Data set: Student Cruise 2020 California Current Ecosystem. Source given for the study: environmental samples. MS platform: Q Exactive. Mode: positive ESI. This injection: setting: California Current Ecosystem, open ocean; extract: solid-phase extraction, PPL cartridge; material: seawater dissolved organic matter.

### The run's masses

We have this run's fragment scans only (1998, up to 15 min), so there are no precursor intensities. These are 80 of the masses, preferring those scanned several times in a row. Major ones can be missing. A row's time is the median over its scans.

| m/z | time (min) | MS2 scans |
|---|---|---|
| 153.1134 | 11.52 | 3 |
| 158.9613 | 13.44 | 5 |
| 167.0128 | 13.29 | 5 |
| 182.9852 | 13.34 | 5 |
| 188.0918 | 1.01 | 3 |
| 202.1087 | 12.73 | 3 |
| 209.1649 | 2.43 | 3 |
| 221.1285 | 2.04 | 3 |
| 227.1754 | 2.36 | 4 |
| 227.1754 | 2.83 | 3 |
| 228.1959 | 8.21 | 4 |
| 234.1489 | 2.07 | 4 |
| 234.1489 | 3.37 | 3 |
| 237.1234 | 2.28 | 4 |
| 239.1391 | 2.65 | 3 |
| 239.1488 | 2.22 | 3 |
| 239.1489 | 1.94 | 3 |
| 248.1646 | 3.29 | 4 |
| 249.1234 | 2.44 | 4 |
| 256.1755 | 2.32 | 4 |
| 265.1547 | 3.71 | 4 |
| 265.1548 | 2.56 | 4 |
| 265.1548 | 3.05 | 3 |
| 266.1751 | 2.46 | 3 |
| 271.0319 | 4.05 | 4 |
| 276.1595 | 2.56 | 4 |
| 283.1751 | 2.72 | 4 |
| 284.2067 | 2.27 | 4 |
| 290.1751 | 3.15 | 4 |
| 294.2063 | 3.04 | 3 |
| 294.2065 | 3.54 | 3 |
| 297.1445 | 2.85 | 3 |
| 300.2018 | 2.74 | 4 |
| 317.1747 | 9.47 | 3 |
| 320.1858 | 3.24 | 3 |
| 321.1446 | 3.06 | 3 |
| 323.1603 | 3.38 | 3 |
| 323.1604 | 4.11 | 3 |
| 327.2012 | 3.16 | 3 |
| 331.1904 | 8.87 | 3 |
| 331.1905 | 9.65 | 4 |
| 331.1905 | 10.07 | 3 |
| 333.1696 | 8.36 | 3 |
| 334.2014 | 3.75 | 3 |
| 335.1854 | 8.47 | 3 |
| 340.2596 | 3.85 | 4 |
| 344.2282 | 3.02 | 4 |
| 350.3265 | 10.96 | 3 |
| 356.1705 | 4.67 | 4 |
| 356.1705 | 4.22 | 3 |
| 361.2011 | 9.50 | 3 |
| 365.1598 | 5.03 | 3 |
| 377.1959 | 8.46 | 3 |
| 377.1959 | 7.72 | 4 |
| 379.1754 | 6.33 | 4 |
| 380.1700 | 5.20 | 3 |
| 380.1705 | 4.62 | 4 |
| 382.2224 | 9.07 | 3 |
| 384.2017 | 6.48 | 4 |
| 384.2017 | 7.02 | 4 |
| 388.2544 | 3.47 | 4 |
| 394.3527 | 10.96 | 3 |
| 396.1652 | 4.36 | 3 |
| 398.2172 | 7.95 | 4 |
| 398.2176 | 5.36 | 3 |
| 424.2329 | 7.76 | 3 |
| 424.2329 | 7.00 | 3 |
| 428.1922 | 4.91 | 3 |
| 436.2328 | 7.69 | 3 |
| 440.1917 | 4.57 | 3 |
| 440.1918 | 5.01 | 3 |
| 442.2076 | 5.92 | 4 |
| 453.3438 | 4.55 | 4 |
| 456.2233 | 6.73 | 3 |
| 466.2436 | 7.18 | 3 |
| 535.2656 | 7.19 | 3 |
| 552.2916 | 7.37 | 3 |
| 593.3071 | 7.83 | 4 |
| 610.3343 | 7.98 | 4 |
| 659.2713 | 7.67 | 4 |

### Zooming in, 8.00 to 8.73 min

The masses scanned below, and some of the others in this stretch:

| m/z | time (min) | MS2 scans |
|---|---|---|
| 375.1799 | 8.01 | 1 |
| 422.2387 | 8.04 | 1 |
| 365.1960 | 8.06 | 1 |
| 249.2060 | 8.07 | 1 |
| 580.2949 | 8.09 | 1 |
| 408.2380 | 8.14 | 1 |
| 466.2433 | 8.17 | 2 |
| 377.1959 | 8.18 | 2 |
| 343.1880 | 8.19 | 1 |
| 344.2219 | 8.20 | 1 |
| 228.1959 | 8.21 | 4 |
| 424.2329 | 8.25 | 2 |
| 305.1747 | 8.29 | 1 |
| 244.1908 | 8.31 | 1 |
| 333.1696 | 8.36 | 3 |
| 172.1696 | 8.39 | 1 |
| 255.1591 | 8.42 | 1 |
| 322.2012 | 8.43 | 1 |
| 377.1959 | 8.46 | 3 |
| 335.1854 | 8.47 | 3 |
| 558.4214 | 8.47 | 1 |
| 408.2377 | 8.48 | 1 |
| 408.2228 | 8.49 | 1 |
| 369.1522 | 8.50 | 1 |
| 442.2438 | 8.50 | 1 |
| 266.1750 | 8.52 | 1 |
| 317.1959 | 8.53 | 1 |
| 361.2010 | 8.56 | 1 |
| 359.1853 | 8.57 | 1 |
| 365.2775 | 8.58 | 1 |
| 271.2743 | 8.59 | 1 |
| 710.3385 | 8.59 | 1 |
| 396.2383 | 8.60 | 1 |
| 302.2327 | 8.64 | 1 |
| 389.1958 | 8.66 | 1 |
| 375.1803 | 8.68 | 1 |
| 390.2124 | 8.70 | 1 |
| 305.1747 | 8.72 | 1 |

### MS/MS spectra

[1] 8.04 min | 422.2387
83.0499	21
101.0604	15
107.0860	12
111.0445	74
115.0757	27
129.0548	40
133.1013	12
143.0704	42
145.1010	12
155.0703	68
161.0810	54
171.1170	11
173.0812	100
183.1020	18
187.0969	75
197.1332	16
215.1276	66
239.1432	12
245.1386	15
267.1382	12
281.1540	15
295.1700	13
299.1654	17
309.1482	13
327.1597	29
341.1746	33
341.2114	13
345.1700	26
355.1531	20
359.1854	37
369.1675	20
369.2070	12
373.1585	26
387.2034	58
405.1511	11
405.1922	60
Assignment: C19H36NO9+; most likely C19H32O9 as [M+NH4]+. No structure assigned. Confidence 0.92.
Assigned peaks: 83.0499 = C5H7O+; 101.0604 = C5H9O2+; 107.0860 = C8H11+; 111.0445 = C6H7O2+; 115.0757 = C6H11O2+; 129.0548 = C6H9O3+; 133.1013 = C10H13+; 143.0704 = C7H11O3+; 145.1010 = C11H13+; 155.0703 = C8H11O3+; 161.0810 = C7H13O4+; 171.1170 = C13H15+; 173.0812 = C8H13O4+; 183.1020 = C10H15O3+; 187.0969 = C9H15O4+; 197.1332 = C15H17+; 215.1276 = C11H19O4+; 245.1386 = C12H21O5+; 387.2034 = C19H31O8+ loss of H2O + NH3

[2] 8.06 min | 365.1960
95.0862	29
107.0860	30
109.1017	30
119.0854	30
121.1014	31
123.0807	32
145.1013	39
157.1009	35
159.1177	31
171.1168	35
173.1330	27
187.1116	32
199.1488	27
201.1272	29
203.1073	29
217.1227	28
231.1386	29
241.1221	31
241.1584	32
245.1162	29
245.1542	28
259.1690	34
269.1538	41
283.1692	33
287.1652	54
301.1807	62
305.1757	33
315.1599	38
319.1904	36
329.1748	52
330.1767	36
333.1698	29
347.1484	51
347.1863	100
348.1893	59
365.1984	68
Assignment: C20H29O6+; most likely C20H28O6 as [M+H]+. No structure assigned. Confidence 0.93.
Assigned peaks: 95.0862 = C7H11+; 107.0860 = C8H11+; 109.1017 = C8H13+; 119.0854 = C9H11+; 121.1014 = C9H13+; 123.0807 = C8H11O+; 145.1013 = C11H13+; 157.1009 = C12H13+; 159.1177 = C12H15+; 171.1168 = C13H15+; 173.1330 = C13H17+; 187.1116 = C13H15O+; 199.1488 = C15H19+; 201.1272 = C14H17O+; 203.1073 = C13H15O2+; 217.1227 = C14H17O2+; 231.1386 = C15H19O2+; 245.1542 = C16H21O2+; 269.1538 = C18H21O2+; 283.1692 = C19H23O2+; 287.1652 = C18H23O3+ loss of C2H6O3; 301.1807 = C19H25O3+ loss of CH2O2 + H2O; 305.1757 = C18H25O4+ loss of C2H4O2; 315.1599 = C19H23O4+; 319.1904 = C19H27O4+ loss of CH2O2; 329.1748 = C20H25O4+ loss of 2 H2O; 333.1698 = C19H25O5+ loss of CH4O; 347.1863 = C20H27O5+ loss of H2O; 365.1984 = precursor

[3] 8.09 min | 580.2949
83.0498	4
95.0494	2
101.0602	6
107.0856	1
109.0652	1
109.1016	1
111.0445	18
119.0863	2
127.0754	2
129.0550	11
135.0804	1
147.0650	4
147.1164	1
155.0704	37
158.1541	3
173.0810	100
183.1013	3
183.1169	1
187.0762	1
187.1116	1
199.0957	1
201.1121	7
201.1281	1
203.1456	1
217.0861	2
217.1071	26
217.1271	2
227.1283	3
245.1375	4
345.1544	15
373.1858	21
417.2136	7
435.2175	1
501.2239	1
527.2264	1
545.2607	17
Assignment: C26H46NO13+; most likely C26H42O13 as [M+NH4]+. No structure assigned. Confidence 0.97. Class: Carboxylic acids and derivatives.
Assigned peaks: 83.0498 = C5H7O+; 101.0602 = C5H9O2+; 111.0445 = C6H7O2+; 129.0550 = C6H9O3+; 155.0704 = C8H11O3+; 173.0810 = C8H13O4+; 201.1121 = C10H17O4+; 217.1071 = C10H17O5+; 345.1544 = C16H25O8+; 373.1858 = C18H29O8+; 417.2136 = C20H33O9+; 545.2607 = C26H41O12+ loss of H2O + NH3

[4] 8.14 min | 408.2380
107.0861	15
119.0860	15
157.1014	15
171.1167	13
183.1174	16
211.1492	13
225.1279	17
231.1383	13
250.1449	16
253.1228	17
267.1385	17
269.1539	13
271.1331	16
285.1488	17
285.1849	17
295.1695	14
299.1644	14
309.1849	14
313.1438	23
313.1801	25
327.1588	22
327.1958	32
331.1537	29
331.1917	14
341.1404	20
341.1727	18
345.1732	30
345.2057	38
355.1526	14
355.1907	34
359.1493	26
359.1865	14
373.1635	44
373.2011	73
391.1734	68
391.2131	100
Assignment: C22H34NO6+; most likely C22H30O6 as [M+NH4]+. No structure assigned. Confidence 0.92.
Assigned peaks: 107.0861 = C8H11+; 119.0860 = C9H11+; 157.1014 = C12H13+; 171.1167 = C13H15+; 183.1174 = C14H15+; 211.1492 = C16H19+; 231.1383 = C15H19O2+; 250.1449 = C14H20NO3+; 285.1849 = C19H25O2+; 295.1695 = C20H23O2+; 299.1644 = C19H23O3+; 309.1849 = C21H25O2+; 313.1438 = C19H21O4+; 313.1801 = C20H25O3+; 327.1958 = C21H27O3+; 331.1917 = C20H27O4+ loss of C2H7NO2; 355.1907 = C22H27O4+ loss of 2 H2O + NH3; 359.1865 = C21H27O5+; 373.2011 = C22H29O5+ loss of H2O + NH3; 391.2131 = C22H31O6+ loss of NH3

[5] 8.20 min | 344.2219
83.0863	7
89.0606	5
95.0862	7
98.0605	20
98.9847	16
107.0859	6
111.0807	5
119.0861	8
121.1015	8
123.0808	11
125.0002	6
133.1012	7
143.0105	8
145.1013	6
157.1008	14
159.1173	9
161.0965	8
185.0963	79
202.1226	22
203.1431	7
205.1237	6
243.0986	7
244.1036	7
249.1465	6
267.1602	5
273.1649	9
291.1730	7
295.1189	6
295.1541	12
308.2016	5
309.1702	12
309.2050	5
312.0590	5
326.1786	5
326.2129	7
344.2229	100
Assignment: The ion is C21H30NO3+. Confidence 0.97.
Assigned peaks: 83.0863 = C6H11+; 95.0862 = C7H11+; 98.0605 = C5H8NO+; 107.0859 = C8H11+; 111.0807 = C7H11O+; 119.0861 = C9H11+; 121.1015 = C9H13+; 123.0808 = C8H11O+; 133.1012 = C10H13+; 145.1013 = C11H13+; 157.1008 = C12H13+; 159.1173 = C12H15+; 161.0965 = C11H13O+; 185.0963 = C13H13O+; 202.1226 = C13H16NO+; 203.1431 = C14H19O+; 205.1237 = C13H17O2+; 273.1649 = C21H21+; 308.2016 = C21H26NO+ loss of 2 H2O; 326.2129 = C21H28NO2+ loss of H2O; 344.2229 = precursor

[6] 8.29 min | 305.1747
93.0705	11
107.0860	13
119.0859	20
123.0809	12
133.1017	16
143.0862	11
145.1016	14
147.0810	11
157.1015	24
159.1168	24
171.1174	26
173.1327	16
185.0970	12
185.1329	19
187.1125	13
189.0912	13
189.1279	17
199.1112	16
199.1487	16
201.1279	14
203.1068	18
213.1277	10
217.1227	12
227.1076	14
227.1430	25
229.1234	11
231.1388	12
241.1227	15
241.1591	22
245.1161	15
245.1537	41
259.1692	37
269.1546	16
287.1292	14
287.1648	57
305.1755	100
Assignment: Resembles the [M+H]+ spectrum of parthenolide (C=C1C(=O)OC2C1CCC(C)=CCCC1(C)OC21, m/z 249.1485); the precursor differs by +C3H4O. Likely C18H24O4, observed as [M+H]+. Treat the relationship as a lead only.
Assigned peaks: 93.0705 = C7H9+; 107.0860 = C8H11+; 119.0859 = C9H11+; 123.0809 = C8H11O+; 133.1017 = C10H13+; 143.0862 = C11H11+; 145.1016 = C11H13+; 147.0810 = C10H11O+; 157.1015 = C12H13+; 159.1168 = C12H15+; 171.1174 = C13H15+; 185.0970 = C13H13O+; 185.1329 = C14H17+; 187.1125 = C13H15O+; 189.0912 = C12H13O2+; 189.1279 = C13H17O+; 201.1279 = C14H17O+; 203.1068 = C13H15O2+; 213.1277 = C15H17O+ loss of C3H8O3; 217.1227 = C14H17O2+ loss of C4H8O2; 227.1076 = C15H15O2+; 227.1430 = C16H19O+ loss of C2H6O3; 229.1234 = C15H17O2+ loss of C3H8O2; 231.1388 = C15H19O2+ loss of C3H6O2; 241.1591 = C17H21O+ loss of CH2O2 + H2O; 245.1537 = C16H21O2+ loss of C2H4O2; 259.1692 = C17H23O2+ loss of CH2O2; 269.1546 = C18H21O2+ loss of 2 H2O; 287.1648 = C18H23O3+ loss of H2O; 305.1755 = precursor

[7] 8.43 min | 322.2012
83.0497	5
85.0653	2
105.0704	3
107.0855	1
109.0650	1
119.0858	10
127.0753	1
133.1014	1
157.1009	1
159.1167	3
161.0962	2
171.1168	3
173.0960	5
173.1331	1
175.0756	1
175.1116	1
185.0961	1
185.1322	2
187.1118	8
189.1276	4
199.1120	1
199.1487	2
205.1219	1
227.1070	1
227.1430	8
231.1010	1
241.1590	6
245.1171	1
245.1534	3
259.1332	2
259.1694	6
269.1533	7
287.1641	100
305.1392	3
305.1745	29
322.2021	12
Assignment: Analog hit: Psilostachyin B | C=C1C(=O)OC2C1CCC(C)=C1CCC(=O)OC12C | [M+NH4]+ | delta +42.0470 | +C3H6. Likely C18H24O4, observed as [M+NH4]+. The scaffold is a hypothesis.
Assigned peaks: 85.0653 = C5H9O+; 105.0704 = C8H9+; 107.0855 = C8H11+; 119.0858 = C9H11+; 133.1014 = C10H13+; 157.1009 = C12H13+; 159.1167 = C12H15+; 161.0962 = C11H13O+; 171.1168 = C13H15+; 173.1331 = C13H17+; 175.0756 = C11H11O2+; 175.1116 = C12H15O+; 185.1322 = C14H17+; 187.1118 = C13H15O+; 189.1276 = C13H17O+; 199.1487 = C15H19+; 227.1070 = C15H15O2+; 227.1430 = C16H19O+; 241.1590 = C17H21O+; 245.1171 = C15H17O3+; 245.1534 = C16H21O2+ loss of C2H7NO2; 259.1694 = C17H23O2+ loss of CH5NO2; 287.1641 = C18H23O3+ loss of H2O + NH3; 322.2021 = precursor

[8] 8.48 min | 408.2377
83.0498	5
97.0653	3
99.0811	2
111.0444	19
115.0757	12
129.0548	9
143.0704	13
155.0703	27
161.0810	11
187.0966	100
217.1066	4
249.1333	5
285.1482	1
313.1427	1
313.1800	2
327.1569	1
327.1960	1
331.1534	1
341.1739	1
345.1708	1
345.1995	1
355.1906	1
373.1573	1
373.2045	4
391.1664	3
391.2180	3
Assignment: C22H34NO6+; most likely C22H30O6 as [M+NH4]+. No structure assigned. Confidence 0.78.
Assigned peaks: 83.0498 = C5H7O+; 111.0444 = C6H7O2+; 115.0757 = C6H11O2+; 129.0548 = C6H9O3+; 143.0704 = C7H11O3+; 155.0703 = C8H11O3+; 161.0810 = C7H13O4+; 187.0966 = C9H15O4+; 249.1333 = C11H21O6+

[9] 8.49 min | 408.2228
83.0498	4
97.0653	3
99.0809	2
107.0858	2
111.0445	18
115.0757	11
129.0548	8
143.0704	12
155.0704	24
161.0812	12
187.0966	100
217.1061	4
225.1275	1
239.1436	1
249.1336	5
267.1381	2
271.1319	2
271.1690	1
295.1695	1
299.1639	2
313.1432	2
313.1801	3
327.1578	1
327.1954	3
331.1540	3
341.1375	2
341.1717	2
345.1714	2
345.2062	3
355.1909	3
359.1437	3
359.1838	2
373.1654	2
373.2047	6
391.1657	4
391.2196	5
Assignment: C18H34NO9+; most likely C18H30O9 as [M+NH4]+. No structure assigned. Confidence 0.97. Class: Carboxylic acids and derivatives.
Ranked candidates for C18H30O9 [M+NH4]+: 16% COC(=O)CCCCC(=O)OCCOCCOC(=O)CCCCC(=O)OC (in silico); 5% CCCC(C(=O)OC)C(=O)OCCOCCOC(=O)C(CCC)C(=O)OC; 5% COC(=O)C(C(=O)OCCOCCOC(=O)C(C(=O)OC)C(C)C)C(C)C; 74% other
Assigned peaks: 83.0498 = C5H7O+; 111.0445 = C6H7O2+; 115.0757 = C6H11O2+; 129.0548 = C6H9O3+; 143.0704 = C7H11O3+; 155.0704 = C8H11O3+; 161.0812 = C7H13O4+; 187.0966 = C9H15O4+; 249.1336 = C11H21O6+

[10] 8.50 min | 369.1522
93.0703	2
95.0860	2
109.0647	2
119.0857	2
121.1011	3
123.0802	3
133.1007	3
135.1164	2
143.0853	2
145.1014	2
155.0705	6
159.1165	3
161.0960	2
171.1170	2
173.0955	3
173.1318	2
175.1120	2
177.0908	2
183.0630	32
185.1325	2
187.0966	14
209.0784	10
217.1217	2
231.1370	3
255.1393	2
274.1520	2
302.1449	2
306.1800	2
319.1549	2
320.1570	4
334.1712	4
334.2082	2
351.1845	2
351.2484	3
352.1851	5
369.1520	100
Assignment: C16H26NaO8+; most likely C16H26O8 as [M+Na]+. No structure assigned. Another ion of the same compound would help confirm this. Confidence 0.72.
Assigned peaks: 93.0703 = C7H9+; 95.0860 = C7H11+; 109.0647 = C7H9O+; 119.0857 = C9H11+; 121.1011 = C9H13+; 123.0802 = C8H11O+; 133.1007 = C10H13+; 135.1164 = C10H15+; 143.0853 = C11H11+; 145.1014 = C11H13+; 155.0705 = C8H11O3+; 159.1165 = C12H15+; 161.0960 = C11H13O+; 171.1170 = C13H15+; 175.1120 = C12H15O+; 177.0908 = C11H13O2+; 183.0630 = C7H12NaO4+; 185.1325 = C14H17+; 187.0966 = C9H15O4+; 209.0784 = C9H14NaO4+; 231.1370 = C13H20NaO2+; 369.1520 = precursor

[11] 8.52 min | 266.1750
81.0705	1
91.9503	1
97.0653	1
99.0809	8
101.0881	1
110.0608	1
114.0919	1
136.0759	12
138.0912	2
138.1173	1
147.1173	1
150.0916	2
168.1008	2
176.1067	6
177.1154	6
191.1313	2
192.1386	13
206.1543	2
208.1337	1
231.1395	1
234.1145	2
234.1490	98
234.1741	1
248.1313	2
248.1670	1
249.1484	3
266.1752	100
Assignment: The ion is C15H24NO3+. Confidence 1.00.
Assigned peaks: 99.0809 = C6H11O+; 136.0759 = C8H10NO+; 176.1067 = C11H14NO+ loss of C4H10O2; 192.1386 = C12H18NO+ loss of C3H6O2; 234.1490 = C14H20NO2+ loss of CH4O; 266.1752 = precursor

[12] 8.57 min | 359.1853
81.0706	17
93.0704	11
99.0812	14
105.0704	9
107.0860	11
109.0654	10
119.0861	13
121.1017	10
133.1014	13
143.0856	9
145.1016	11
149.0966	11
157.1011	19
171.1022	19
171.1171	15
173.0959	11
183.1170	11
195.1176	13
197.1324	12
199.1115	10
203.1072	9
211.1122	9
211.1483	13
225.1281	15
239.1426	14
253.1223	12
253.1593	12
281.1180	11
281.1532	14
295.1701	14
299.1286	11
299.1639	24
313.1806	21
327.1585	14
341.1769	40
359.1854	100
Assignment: The ion is C21H27O5+. Confidence 1.00.
Assigned peaks: 81.0706 = C6H9+; 93.0704 = C7H9+; 99.0812 = C6H11O+; 105.0704 = C8H9+; 107.0860 = C8H11+; 109.0654 = C7H9O+; 119.0861 = C9H11+; 121.1017 = C9H13+; 133.1014 = C10H13+; 143.0856 = C11H11+; 145.1016 = C11H13+; 149.0966 = C10H13O+; 157.1011 = C12H13+; 171.1022 = C9H15O3+; 171.1171 = C13H15+; 173.0959 = C12H13O+; 183.1170 = C14H15+; 195.1176 = C15H15+; 197.1324 = C15H17+; 199.1115 = C14H15O+; 203.1072 = C13H15O2+; 211.1122 = C15H15O+; 211.1483 = C16H19+; 225.1281 = C16H17O+; 253.1223 = C17H17O2+; 253.1593 = C18H21O+; 281.1180 = C18H17O3+; 295.1701 = C20H23O2+ loss of CH2O2 + H2O; 299.1286 = C18H19O4+ loss of C3H8O; 313.1806 = C20H25O3+ loss of CH2O2; 341.1769 = C21H25O4+ loss of H2O; 359.1854 = precursor

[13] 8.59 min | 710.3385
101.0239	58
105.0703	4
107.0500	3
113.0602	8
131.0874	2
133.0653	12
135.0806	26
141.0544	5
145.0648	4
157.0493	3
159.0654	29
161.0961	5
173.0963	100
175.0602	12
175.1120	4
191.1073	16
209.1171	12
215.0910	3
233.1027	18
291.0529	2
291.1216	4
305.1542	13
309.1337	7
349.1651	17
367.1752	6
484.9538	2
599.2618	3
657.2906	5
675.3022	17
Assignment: C35H52NO14+; most likely C35H48O14 as [M+NH4]+. No structure assigned. Confidence 0.99. Class: Benzene and substituted derivatives.
Assigned peaks: 101.0239 = C4H5O3+; 113.0602 = C6H9O2+; 133.0653 = C9H9O+; 135.0806 = C9H11O+; 141.0544 = C7H9O3+; 159.0654 = C7H11O4+; 161.0961 = C11H13O+; 173.0963 = C12H13O+; 175.0602 = C7H11O5+; 175.1120 = C12H15O+; 191.1073 = C12H15O2+; 209.1171 = C12H17O3+; 233.1027 = C10H17O6+; 305.1542 = C21H21O2+; 309.1337 = C16H21O6+; 349.1651 = C19H25O6+; 367.1752 = C19H27O7+; 657.2906 = C35H45O12+ loss of 2 H2O + NH3; 675.3022 = C35H47O13+ loss of H2O + NH3

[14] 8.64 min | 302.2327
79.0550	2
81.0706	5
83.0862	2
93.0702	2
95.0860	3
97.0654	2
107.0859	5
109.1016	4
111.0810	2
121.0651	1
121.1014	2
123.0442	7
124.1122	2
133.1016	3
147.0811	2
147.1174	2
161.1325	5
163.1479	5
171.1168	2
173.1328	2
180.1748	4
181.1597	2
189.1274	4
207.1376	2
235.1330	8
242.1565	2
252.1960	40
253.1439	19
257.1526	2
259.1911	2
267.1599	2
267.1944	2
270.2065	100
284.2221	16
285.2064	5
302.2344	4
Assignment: C16H32NO4+; most likely C16H31NO4 as [M+H]+. No structure assigned. Confidence 0.96. Class: Fatty Acyls.
Ranked candidates for C16H31NO4 [M+H]+: 8% NCCOC(=O)CCCCCCCCCCCCC(=O)O; 5% O=C(O)CCCCCCCCCCCCC(=O)NCCO (in silico); 87% other
Assigned peaks: 81.0706 = C6H9+; 107.0859 = C8H11+; 123.0442 = C7H7O2+; 161.1325 = C12H17+; 163.1479 = C12H19+; 180.1748 = C12H22N+; 252.1960 = C15H26NO2+; 270.2065 = C15H28NO3+ loss of CH4O; 284.2221 = C16H30NO3+ loss of H2O; 285.2064 = C16H29O4+ loss of NH3; 302.2344 = precursor

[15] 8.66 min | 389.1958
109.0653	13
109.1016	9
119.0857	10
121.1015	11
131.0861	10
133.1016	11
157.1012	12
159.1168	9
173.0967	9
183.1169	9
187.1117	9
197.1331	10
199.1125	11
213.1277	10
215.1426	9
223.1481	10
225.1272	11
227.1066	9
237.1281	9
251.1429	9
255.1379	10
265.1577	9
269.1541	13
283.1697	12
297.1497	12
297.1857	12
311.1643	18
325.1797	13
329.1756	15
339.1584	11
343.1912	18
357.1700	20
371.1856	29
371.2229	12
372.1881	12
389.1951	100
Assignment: The ion is C22H29O6+. Confidence 1.00.
Assigned peaks: 109.0653 = C7H9O+; 109.1016 = C8H13+; 119.0857 = C9H11+; 121.1015 = C9H13+; 131.0861 = C10H11+; 133.1016 = C10H13+; 157.1012 = C12H13+; 159.1168 = C12H15+; 173.0967 = C12H13O+; 183.1169 = C14H15+; 187.1117 = C13H15O+; 197.1331 = C15H17+; 199.1125 = C14H15O+; 213.1277 = C15H17O+; 223.1481 = C17H19+; 225.1272 = C16H17O+; 227.1066 = C15H15O2+; 237.1281 = C17H17O+; 251.1429 = C18H19O+; 255.1379 = C17H19O2+; 269.1541 = C18H21O2+; 283.1697 = C19H23O2+; 297.1497 = C19H21O3+ loss of C3H8O3; 297.1857 = C20H25O2+ loss of C2H4O4; 311.1643 = C20H23O3+ loss of C2H6O3; 325.1797 = C21H25O3+ loss of CH2O2 + H2O; 329.1756 = C20H25O4+ loss of C2H4O2; 343.1912 = C21H27O4+ loss of CH2O2; 357.1700 = C21H25O5+ loss of CH4O; 371.1856 = C22H27O5+ loss of H2O; 389.1951 = precursor

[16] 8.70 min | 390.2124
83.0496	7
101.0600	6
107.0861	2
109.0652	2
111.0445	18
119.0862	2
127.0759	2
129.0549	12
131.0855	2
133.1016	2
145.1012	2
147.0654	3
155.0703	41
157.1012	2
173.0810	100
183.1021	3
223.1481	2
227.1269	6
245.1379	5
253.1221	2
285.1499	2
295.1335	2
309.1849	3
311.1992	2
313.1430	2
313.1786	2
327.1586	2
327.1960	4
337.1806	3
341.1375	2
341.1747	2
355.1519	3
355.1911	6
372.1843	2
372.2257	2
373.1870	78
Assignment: C18H32NO8+; most likely C18H28O8 as [M+NH4]+. No structure assigned. Confidence 0.98. Class: Carboxylic acids and derivatives.
Ranked candidates for C18H28O8 [M+NH4]+: 11% O=C1CCCCC(=O)OCCOC(=O)CCCCC(=O)OCCCCO1 (in silico); 89% other
Assigned peaks: 83.0496 = C5H7O+; 101.0600 = C5H9O2+; 111.0445 = C6H7O2+; 129.0549 = C6H9O3+; 155.0703 = C8H11O3+; 173.0810 = C8H13O4+; 373.1870 = C18H29O8+ loss of NH3

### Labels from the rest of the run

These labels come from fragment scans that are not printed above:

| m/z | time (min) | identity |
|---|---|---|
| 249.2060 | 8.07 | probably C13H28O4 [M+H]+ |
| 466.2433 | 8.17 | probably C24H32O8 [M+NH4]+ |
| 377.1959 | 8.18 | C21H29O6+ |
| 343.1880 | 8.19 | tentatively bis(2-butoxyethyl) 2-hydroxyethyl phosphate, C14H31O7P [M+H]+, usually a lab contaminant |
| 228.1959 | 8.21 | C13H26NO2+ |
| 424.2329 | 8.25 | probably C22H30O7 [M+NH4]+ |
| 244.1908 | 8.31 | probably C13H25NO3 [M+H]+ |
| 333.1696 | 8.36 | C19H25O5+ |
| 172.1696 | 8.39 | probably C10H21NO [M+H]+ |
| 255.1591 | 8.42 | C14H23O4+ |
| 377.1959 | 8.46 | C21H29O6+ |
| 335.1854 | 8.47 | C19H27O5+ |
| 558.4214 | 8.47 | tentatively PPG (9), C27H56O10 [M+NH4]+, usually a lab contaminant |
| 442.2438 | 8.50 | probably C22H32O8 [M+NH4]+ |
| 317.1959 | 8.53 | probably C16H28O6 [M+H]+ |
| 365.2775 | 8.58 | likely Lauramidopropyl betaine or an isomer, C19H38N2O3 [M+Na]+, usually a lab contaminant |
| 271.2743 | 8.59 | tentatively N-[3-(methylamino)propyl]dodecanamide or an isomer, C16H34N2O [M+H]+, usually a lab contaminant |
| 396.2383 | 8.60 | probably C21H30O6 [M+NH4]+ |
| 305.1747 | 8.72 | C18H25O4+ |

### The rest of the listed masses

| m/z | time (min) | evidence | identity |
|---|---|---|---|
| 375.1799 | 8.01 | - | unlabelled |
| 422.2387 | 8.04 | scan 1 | probably C19H32O9 [M+NH4]+ |
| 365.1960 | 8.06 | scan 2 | probably C20H28O6 [M+H]+ |
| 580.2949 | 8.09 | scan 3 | probably C26H42O13 [M+NH4]+ |
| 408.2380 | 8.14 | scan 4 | probably C22H30O6 [M+NH4]+ |
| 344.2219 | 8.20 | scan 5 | C21H30NO3+ |
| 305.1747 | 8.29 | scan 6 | probably C18H24O4 [M+H]+ |
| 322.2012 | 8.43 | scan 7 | probably C18H24O4 [M+NH4]+ |
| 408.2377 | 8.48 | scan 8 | probably C22H30O6 [M+NH4]+ |
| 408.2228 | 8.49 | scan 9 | probably C18H30O9 [M+NH4]+ |
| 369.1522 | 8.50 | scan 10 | probably C16H26O8 [M+Na]+ |
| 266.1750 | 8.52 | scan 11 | C15H24NO3+ |
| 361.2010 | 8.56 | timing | probably [M+H-H2O]+ of the molecule that gives 396.2383 (C21H30O6) |
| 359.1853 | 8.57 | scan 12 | C21H27O5+ |
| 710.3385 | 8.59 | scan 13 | probably C35H48O14 [M+NH4]+ |
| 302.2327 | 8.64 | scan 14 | probably C16H31NO4 [M+H]+ |
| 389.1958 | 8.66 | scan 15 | C22H29O6+ |
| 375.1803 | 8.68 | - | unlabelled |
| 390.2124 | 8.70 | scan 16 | probably C18H28O8 [M+NH4]+ |

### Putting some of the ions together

- At 8.60 min, 2 masses probably come from one molecule, C21H30O6: 396.2383 [M+NH4]+ and 361.2010 [M+H-H2O]+.